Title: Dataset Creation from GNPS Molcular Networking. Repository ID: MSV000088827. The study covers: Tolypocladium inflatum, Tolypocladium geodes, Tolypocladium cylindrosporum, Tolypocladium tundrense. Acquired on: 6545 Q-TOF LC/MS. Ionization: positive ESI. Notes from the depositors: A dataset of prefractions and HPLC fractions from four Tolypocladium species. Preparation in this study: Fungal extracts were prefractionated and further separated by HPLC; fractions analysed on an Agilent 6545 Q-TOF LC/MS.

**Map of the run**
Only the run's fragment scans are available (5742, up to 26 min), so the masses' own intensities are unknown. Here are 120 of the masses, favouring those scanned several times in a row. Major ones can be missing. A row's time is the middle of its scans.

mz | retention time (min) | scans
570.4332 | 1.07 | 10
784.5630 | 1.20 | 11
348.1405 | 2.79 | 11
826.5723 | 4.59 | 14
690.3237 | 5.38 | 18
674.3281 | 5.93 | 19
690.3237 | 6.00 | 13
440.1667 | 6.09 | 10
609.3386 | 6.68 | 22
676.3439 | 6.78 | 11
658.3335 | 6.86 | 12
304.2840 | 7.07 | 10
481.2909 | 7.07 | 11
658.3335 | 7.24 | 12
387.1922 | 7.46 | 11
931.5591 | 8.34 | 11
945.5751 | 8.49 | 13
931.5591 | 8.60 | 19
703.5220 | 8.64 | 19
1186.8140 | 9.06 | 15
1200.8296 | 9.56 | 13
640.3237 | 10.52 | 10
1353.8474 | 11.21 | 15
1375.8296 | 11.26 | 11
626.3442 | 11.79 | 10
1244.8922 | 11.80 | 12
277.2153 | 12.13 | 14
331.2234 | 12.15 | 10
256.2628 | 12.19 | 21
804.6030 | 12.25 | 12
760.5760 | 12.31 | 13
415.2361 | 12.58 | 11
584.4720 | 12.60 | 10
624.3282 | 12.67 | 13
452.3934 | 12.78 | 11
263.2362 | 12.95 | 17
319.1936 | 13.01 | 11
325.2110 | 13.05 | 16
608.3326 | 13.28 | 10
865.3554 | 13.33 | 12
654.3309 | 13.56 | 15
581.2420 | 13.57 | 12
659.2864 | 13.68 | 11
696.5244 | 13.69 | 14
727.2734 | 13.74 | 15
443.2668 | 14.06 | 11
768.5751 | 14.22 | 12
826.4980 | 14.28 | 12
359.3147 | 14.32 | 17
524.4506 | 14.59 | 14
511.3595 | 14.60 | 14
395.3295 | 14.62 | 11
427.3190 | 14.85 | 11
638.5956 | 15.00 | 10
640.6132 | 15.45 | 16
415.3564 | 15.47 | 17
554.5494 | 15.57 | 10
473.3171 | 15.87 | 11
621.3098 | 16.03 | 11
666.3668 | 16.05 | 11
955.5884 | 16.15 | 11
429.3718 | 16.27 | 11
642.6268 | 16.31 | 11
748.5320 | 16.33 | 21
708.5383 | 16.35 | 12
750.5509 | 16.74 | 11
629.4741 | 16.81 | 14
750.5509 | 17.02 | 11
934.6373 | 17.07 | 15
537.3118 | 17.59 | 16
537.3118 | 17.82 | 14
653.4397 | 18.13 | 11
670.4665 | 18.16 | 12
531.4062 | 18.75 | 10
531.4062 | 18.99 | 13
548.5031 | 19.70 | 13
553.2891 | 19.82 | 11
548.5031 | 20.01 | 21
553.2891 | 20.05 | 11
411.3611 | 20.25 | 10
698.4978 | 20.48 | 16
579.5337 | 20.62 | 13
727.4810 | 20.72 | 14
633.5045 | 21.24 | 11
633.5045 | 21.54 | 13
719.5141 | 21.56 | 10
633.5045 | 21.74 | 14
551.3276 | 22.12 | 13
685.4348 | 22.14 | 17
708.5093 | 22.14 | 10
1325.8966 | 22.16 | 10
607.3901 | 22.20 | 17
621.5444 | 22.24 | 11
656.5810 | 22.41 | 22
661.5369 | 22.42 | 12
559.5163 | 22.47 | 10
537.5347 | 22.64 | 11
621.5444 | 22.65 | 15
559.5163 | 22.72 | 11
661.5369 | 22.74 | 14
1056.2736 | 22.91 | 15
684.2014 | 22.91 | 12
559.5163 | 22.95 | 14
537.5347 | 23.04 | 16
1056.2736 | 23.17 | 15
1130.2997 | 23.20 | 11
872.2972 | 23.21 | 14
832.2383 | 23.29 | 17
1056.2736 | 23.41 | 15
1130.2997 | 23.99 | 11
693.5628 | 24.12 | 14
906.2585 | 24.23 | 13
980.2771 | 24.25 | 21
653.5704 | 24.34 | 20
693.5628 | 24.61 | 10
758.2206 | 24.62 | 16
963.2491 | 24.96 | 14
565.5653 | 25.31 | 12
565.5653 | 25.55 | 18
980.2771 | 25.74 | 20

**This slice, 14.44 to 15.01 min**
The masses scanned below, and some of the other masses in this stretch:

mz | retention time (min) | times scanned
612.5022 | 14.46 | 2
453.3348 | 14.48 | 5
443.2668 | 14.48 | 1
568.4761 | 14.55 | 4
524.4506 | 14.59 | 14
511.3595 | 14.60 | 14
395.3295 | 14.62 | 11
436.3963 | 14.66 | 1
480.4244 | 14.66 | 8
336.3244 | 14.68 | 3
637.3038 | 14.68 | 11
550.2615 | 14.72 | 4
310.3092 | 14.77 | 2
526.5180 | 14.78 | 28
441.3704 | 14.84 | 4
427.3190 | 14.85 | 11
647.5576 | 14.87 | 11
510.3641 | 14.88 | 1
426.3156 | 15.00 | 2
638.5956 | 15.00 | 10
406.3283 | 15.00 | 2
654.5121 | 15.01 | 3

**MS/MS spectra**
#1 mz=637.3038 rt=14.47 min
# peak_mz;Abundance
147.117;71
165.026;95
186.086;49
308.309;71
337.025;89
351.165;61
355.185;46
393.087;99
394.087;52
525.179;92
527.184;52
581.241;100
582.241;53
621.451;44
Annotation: Tentative composition C23H46N6NaO13+. Likely class: Organooxygen compounds. This scan alone may not settle the call.
Peak assignments: 147.117 = C11H15+ | 165.026 = C5H6N2NaO3+ | 525.179 = C15H30N6NaO13+ | 581.241 = C19H38N6NaO13+ loss of C4H8

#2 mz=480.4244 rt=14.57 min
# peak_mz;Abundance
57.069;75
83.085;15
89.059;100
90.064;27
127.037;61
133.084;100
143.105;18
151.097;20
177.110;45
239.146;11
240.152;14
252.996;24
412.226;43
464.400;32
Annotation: Composition C26H58NO6+; not identified further. This scan alone may not settle the call. Some main peaks are unassigned, so the spectrum may be mixed.

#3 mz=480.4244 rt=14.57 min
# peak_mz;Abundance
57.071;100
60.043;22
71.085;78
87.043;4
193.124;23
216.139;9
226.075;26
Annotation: Composition C26H58NO6+; not identified further. Likely class: Organooxygen compounds. This scan alone may not settle the call.
Peak assignments: 57.071 = C4H9+ | 71.085 = C5H11+

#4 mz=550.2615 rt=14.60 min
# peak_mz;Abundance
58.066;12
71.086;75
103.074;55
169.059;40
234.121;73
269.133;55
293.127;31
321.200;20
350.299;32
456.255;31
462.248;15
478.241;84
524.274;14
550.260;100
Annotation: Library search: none. No formula scored well. Fragments with one fitting formula: 71.086 C5H11+, 58.066 C3H8N+.

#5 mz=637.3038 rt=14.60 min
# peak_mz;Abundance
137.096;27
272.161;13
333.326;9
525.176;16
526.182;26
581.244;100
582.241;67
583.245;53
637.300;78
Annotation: Composition C23H46N6NaO13+; not identified further. This scan alone may not settle the call.

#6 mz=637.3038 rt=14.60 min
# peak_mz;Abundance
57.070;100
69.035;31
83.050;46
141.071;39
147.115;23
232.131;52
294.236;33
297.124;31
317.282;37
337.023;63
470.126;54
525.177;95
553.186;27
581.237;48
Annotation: [M+Na]+ of C23H46N6O13; probably Neomycin, NCC1OC(OC2C(CO)OC(OC3C(O)C(N)CC(N)C3OC3OC(CN)C(O)C(O)C3N)C2O)C(N)C(O)C1O or a near isomer. Likely class: Organooxygen compounds.
Peak assignments: 57.070 = C4H9+ | 232.131 = C12H19NNaO2+ | 525.177 = C15H30N6NaO13+ | 581.237 = C19H38N6NaO13+ loss of C4H8

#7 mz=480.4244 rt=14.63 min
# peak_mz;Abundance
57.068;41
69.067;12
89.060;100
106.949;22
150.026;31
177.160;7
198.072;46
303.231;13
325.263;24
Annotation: Tentative composition C26H58NO6+.

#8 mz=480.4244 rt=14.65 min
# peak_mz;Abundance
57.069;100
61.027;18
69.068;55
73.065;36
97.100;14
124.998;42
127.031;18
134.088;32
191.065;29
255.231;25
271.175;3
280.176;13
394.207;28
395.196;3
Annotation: Composition C26H58NO6+; not identified further. This scan alone may not settle the call. Some main peaks are unassigned, so the spectrum may be mixed.

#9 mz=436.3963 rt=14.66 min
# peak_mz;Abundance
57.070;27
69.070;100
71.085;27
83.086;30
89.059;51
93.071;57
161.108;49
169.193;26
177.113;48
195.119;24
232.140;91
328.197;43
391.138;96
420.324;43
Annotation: Tentative composition C24H54NO5+. This scan alone may not settle the call. Some main peaks are unassigned, so the spectrum may be mixed.

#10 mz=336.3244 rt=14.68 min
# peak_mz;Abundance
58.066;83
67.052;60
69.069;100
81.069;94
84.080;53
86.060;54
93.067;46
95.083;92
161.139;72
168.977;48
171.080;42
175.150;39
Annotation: Composition C22H42NO+; not identified further. This scan alone may not settle the call.

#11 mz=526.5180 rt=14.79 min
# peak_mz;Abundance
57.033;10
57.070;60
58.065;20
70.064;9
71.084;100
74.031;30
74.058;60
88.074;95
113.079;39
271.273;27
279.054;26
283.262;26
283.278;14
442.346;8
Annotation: Tentative composition C33H68NO3+. This scan alone may not settle the call.

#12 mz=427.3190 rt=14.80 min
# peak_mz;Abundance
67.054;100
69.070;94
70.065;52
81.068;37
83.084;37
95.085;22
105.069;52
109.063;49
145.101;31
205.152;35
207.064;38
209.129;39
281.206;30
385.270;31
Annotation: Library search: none. No formula scored well. Fragments with one fitting formula: 145.101 C11H13+, 105.069 C8H9+, 95.085 C7H11+, 70.065 C4H8N+, 69.070 C5H9+, 67.054 C5H7+. Often a marker: 70.065 (proline immonium); isomers are possible.

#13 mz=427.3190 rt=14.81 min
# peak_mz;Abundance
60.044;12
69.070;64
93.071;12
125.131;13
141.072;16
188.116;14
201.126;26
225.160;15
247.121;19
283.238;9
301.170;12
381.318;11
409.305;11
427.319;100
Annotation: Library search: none. No formula scored well. Fragments with one fitting formula: 125.131 C9H17+, 69.070 C5H9+, 60.044 C2H6NO+.

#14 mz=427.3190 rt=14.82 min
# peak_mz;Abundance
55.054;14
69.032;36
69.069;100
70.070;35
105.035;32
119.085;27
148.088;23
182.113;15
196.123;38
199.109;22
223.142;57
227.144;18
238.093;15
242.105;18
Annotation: Tentative composition C28H43O3+. This spectrum alone may not be enough to confirm it.

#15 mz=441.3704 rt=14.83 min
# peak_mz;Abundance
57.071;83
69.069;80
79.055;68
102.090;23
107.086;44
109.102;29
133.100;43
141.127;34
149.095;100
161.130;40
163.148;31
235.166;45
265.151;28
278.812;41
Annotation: Tentative composition C30H49O2+. This spectrum alone may not be enough to confirm it.

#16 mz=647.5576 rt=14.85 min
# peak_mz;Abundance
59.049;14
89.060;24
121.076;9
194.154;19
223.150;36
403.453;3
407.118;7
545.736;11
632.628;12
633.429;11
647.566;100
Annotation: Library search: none. No formula scored well. Fragments with one fitting formula: 121.076 C7H9N2+, 89.060 C4H9O2+, 59.049 C3H7O+. Often a marker: 89.060 (polyethylene glycol unit); isomers are possible.

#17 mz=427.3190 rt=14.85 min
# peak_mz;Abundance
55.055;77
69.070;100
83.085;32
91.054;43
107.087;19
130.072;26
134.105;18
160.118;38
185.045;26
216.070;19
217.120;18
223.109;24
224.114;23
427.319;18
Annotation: Tentative composition C28H43O3+. This spectrum alone may not be enough to confirm it.

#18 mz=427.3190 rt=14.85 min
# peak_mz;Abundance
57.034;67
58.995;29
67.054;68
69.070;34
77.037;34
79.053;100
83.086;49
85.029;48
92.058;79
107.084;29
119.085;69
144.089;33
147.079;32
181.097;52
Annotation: Tentative composition C28H43O3+. This spectrum alone may not be enough to confirm it. Some main peaks are unassigned, so the spectrum may be mixed.

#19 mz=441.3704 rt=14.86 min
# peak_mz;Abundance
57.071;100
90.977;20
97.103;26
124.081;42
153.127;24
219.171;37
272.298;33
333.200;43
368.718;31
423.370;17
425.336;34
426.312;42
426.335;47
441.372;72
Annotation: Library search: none. No formula scored well. Fragments with one fitting formula: 153.127 C10H17O+, 57.071 C4H9+.

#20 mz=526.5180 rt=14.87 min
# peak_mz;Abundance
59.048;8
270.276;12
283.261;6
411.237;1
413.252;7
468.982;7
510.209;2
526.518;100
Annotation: Tentative composition C33H68NO3+. This scan alone may not settle the call.

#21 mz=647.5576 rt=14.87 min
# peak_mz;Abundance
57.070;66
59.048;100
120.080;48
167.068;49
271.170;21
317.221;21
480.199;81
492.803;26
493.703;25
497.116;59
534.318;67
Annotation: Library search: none. No formula scored well. Fragments with one fitting formula: 120.080 C8H10N+, 59.048 C3H7O+, 57.070 C4H9+. Often a marker: 120.080 (phenylalanine immonium); isomers are possible.

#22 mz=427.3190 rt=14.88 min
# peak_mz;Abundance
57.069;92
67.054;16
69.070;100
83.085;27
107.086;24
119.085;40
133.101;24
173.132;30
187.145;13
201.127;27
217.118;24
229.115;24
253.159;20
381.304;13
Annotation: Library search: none. No formula scored well. Fragments with one fitting formula: 173.132 C13H17+, 133.101 C10H13+, 119.085 C9H11+, 107.086 C8H11+, 83.085 C6H11+, 69.070 C5H9+, 67.054 C5H7+.

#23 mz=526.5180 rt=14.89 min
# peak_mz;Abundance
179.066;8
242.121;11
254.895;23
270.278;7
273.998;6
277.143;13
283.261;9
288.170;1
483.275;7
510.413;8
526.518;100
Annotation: Tentative composition C33H68NO3+. This scan alone may not settle the call.

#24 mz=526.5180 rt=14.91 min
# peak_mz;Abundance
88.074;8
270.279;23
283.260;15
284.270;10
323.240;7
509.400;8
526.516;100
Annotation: Tentative composition C33H68NO3+. This scan alone may not settle the call.

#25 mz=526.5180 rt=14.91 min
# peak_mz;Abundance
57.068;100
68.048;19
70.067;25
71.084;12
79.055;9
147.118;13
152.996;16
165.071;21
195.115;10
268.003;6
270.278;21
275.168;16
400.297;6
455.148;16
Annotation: Tentative composition C33H68NO3+. This scan alone may not settle the call. Some main peaks are unassigned, so the spectrum may be mixed.

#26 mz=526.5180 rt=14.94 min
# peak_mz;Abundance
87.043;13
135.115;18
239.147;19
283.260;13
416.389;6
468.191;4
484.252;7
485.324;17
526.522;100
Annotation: Tentative composition C33H68NO3+. This scan alone may not settle the call.

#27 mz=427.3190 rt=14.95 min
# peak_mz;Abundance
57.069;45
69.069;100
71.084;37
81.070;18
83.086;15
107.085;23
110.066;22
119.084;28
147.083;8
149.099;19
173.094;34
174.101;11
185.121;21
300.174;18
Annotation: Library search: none. No formula scored well. Fragments with one fitting formula: 107.085 C8H11+, 83.086 C6H11+, 81.070 C6H9+, 69.069 C5H9+, 57.069 C4H9+.

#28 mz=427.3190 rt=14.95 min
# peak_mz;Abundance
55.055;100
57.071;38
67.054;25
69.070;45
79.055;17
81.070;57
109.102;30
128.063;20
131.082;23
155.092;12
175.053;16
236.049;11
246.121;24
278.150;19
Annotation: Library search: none. Ranked ion formulas (unconfirmed): C26H44NaO3+, score 0.29. Fragments with one fitting formula: 155.092 C6H11N4O+, 109.102 C8H13+, 81.070 C6H9+, 79.055 C6H7+, 69.070 C5H9+, 67.054 C5H7+, 57.071 C4H9+, 55.055 C4H7+.

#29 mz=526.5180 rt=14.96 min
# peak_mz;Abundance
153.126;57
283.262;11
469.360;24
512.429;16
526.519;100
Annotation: Tentative composition C33H68NO3+. This scan alone may not settle the call.

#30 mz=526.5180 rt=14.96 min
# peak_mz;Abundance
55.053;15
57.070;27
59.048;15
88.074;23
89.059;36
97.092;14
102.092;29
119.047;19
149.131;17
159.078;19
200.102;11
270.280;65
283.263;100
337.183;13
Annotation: Tentative composition C33H68NO3+.
Peak assignments: 57.070 = C4H9+ | 270.280 = C17H36NO+ | 283.263 = C18H35O2+

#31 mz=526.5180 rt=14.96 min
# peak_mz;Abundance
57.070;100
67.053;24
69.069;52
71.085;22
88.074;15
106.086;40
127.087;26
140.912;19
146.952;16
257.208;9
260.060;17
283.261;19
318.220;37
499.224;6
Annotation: Tentative composition C33H68NO3+.
Peak assignments: 57.070 = C4H9+ | 69.069 = C5H9+ | 71.085 = C5H11+ | 283.261 = C18H35O2+

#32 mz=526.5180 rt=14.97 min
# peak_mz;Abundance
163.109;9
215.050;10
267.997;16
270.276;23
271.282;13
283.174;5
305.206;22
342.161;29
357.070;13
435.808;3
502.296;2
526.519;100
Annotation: Tentative composition C33H68NO3+. This scan alone may not settle the call.

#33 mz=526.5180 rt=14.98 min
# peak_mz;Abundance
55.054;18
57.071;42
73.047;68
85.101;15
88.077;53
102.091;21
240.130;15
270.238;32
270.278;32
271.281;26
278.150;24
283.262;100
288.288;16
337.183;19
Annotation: Tentative composition C33H68NO3+.

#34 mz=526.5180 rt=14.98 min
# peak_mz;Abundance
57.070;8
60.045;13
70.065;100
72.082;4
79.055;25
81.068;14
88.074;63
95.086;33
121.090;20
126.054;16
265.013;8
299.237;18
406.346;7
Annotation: Tentative composition C33H68NO3+. This scan alone may not settle the call.
Peak assignments: 57.070 = C4H9+ | 79.055 = C6H7+ | 95.086 = C7H11+

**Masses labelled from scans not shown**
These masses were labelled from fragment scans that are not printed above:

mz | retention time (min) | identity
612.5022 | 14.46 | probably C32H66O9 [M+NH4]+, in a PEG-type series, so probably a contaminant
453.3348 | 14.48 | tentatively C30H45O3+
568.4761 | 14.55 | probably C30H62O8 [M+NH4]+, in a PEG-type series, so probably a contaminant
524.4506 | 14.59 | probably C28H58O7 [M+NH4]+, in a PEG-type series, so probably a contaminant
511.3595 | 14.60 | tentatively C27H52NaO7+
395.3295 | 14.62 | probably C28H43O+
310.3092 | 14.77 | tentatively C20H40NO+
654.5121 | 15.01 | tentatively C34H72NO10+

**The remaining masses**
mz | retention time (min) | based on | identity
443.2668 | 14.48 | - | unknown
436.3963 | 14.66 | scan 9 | tentatively C24H54NO5+ (the spectrum may be mixed), in a PEG-type series, so probably a contaminant
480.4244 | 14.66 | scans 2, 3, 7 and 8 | probably C26H58NO6+ (the spectrum may be mixed), in a PEG-type series, so probably a contaminant
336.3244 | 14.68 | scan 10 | probably C22H42NO+
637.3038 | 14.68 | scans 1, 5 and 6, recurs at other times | likely Neomycin or an isomer, C23H46N6O13 [M+Na]+ (perhaps background, or a peak's tail)
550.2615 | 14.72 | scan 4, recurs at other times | unknown (perhaps background, or a peak's tail)
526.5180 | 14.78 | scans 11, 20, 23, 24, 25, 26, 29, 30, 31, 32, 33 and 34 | tentatively C33H68NO3+
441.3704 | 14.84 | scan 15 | tentatively C30H49O2+
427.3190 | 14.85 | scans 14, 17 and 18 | tentatively C28H43O3+
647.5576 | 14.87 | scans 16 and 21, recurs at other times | unknown (perhaps background, or a peak's tail)
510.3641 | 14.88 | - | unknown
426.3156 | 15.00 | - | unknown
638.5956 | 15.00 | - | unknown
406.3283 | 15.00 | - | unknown